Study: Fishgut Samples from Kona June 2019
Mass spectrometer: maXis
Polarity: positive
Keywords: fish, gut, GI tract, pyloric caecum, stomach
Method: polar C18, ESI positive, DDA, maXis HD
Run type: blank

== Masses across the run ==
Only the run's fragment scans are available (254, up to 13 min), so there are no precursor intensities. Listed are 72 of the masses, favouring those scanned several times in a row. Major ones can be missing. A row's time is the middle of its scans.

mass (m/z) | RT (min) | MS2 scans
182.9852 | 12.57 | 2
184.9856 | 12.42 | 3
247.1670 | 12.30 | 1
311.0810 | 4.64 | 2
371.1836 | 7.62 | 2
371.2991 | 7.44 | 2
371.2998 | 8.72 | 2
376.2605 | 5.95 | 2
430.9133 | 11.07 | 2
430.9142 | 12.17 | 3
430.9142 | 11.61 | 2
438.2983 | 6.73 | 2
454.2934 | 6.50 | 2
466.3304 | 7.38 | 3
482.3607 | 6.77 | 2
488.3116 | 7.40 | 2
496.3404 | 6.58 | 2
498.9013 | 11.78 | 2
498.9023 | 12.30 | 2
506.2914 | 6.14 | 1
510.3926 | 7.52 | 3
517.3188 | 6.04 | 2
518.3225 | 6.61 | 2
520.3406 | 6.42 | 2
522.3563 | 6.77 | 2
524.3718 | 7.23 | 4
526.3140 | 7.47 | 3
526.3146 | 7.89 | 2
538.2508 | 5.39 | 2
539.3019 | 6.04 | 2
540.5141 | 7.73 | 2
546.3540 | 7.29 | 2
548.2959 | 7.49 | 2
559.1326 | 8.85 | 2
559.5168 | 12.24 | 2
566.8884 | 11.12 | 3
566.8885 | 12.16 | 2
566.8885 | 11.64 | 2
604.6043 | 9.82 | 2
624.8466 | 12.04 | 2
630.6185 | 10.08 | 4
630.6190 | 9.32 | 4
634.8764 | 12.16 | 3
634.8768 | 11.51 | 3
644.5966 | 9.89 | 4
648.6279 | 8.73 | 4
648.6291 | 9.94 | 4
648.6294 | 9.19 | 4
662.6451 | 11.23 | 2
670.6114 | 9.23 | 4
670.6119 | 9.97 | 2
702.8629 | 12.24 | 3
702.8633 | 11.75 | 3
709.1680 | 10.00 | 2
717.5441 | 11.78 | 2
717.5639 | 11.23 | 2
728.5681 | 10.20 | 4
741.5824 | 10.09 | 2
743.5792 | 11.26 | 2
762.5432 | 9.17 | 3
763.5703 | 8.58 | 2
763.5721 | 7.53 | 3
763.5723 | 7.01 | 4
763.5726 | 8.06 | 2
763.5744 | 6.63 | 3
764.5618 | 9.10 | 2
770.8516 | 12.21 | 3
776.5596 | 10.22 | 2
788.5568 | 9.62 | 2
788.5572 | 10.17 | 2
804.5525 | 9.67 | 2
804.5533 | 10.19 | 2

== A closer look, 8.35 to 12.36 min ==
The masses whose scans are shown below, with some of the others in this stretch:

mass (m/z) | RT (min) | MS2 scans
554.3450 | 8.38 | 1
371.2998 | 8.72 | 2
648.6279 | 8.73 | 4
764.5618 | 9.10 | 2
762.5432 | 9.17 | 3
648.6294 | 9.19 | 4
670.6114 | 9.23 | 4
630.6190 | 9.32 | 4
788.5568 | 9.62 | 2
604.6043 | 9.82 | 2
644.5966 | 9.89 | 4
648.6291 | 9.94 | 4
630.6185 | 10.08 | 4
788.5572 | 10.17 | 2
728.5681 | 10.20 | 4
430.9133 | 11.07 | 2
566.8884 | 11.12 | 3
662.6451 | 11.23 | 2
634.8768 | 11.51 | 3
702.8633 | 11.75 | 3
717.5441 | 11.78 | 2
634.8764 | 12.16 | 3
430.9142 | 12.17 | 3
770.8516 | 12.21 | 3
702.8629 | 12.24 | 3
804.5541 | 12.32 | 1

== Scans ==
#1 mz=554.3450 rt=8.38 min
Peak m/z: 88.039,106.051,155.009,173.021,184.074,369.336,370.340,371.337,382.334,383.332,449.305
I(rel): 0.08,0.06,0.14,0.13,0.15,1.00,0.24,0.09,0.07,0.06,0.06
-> Probably LPS 20:0, C26H52NO9P, as [M+H]+.
Assigned peaks: 369.336 C23H45O3+ loss of C3H8NO6P | 173.021 C3H10O6P+ | 106.051 C3H8NO3+ | 88.039 C3H6NO2+

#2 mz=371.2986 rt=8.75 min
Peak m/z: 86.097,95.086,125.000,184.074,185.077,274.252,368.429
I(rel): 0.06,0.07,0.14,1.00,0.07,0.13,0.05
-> By mass alone: 95.086 C7H11+, 86.097 C5H12N+. No formula scored well. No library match.

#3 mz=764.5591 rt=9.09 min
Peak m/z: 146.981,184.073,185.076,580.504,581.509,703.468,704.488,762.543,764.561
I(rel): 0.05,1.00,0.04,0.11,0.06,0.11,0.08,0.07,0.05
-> C44H79NO7P+; most likely C44H78NO7P as [M+H]+. No structure assigned. Likely class: Glycerophospholipids.
Assigned peaks: 764.561 C44H79NO7P+ precursor | 581.509 C43H65+

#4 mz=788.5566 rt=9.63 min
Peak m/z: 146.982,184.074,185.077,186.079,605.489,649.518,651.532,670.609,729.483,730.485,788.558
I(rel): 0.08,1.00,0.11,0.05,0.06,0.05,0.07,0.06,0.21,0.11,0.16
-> Best ion formula, uncertain: C44H80NNaO7P+. Likely class: Glycerophospholipids.
Assigned peaks: 788.558 C44H80NNaO7P+ precursor | 729.483 C41H71NaO7P+ loss of C3H9N | 146.982 C2H5NaO4P+

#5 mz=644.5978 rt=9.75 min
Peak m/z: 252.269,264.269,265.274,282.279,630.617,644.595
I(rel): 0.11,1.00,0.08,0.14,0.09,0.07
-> Ranked ion formulas (unconfirmed): C42H78NO3+, score 0.74. The first would be C42H77NO3 as [M+H]+. If C42H78NO3+: peaks explained: 282.279 C18H36NO+, 264.269 C18H34N+, 252.269 C17H34N+. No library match.

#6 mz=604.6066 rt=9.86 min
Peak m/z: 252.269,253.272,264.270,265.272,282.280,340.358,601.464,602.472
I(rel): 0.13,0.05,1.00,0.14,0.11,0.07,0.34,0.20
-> Probably Cer 40:1;O2, C40H79NO3, as [M+H-H2O]+.
Assigned peaks: 340.358 C22H46NO+ | 282.280 C18H36NO+ | 264.270 C18H34N+ | 252.269 C17H34N+

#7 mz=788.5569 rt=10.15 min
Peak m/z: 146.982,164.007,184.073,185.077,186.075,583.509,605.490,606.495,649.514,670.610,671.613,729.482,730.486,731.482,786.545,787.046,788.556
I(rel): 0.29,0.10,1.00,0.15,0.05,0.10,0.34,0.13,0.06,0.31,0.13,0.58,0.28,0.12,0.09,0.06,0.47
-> Best ion formula, uncertain: C44H80NNaO7P+. Likely class: Glycerophospholipids.
Assigned peaks: 788.556 C44H80NNaO7P+ precursor | 729.482 C41H71NaO7P+ loss of C3H9N | 146.982 C2H5NaO4P+

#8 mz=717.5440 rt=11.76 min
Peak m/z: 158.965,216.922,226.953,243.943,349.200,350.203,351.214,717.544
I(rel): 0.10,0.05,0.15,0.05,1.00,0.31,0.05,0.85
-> C45H74NaO5+; most likely C45H74O5 as [M+Na]+. No structure assigned. Likely class: Steroids and steroid derivatives.
Chance of each structure for C45H74O5 [M+Na]+: CCCCCC(O)C=CC1C(O)CC(O)C1CC=CCC(=O)OC1CCC2(C)C(=CCC3C2CCC2(C)C(C(C)CCCC(C)C)CCC32)C1 (45%) | other (55%)
Assigned peaks: 717.544 C45H74NaO5+ precursor | 351.214 C18H32NaO5+ | 349.200 C18H30NaO5+

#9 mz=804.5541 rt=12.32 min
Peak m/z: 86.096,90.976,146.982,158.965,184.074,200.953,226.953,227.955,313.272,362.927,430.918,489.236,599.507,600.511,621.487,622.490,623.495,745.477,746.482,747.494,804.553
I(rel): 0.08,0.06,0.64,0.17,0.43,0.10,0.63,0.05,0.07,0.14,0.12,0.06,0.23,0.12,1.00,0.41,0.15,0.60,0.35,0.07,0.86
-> Best ion formula, uncertain: C44H80NNaO8P+. Likely class: Glycerophospholipids.
Assigned peaks: 804.553 C44H80NNaO8P+ precursor | 747.494 C41H73NaO8P+ loss of C3H7N | 745.477 C41H71NaO8P+ loss of C3H9N | 146.982 C2H5NaO4P+ | 86.096 C5H12N+

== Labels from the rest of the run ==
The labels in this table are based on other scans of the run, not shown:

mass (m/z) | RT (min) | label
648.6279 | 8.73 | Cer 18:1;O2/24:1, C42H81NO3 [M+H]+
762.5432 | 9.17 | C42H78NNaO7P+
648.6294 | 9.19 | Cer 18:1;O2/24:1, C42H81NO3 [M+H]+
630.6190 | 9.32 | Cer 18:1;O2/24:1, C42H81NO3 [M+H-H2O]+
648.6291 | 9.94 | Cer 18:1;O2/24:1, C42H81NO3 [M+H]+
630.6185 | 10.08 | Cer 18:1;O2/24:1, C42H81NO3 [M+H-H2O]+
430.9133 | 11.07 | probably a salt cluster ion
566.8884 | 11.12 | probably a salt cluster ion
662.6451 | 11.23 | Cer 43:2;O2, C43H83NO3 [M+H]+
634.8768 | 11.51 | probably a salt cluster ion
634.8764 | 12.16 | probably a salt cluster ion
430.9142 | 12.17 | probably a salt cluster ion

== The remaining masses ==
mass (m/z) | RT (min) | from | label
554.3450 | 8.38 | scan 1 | likely LPS 20:0, C26H52NO9P [M+H]+
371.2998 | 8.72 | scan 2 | unlabelled
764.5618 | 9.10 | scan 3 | probably C44H78NO7P [M+H]+
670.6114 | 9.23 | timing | probably [M+Na]+ of the molecule that gives 648.6294 (Cer 18:1;O2/24:1)
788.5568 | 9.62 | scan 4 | tentatively C44H80NNaO7P+
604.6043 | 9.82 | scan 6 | likely Cer 40:1;O2, C40H79NO3 [M+H-H2O]+
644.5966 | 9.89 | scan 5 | unlabelled
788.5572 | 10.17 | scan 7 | tentatively C44H80NNaO7P+
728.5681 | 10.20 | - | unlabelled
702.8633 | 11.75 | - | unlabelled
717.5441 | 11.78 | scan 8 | probably C45H74O5 [M+Na]+
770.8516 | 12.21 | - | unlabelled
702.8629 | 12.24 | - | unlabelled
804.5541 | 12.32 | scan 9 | tentatively C44H80NNaO8P+

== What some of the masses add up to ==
- At 9.19 min, 2 masses probably come from one molecule, Cer 18:1;O2/24:1 (C42H81NO3): 648.6294 [M+H]+ and 670.6114 [M+Na]+.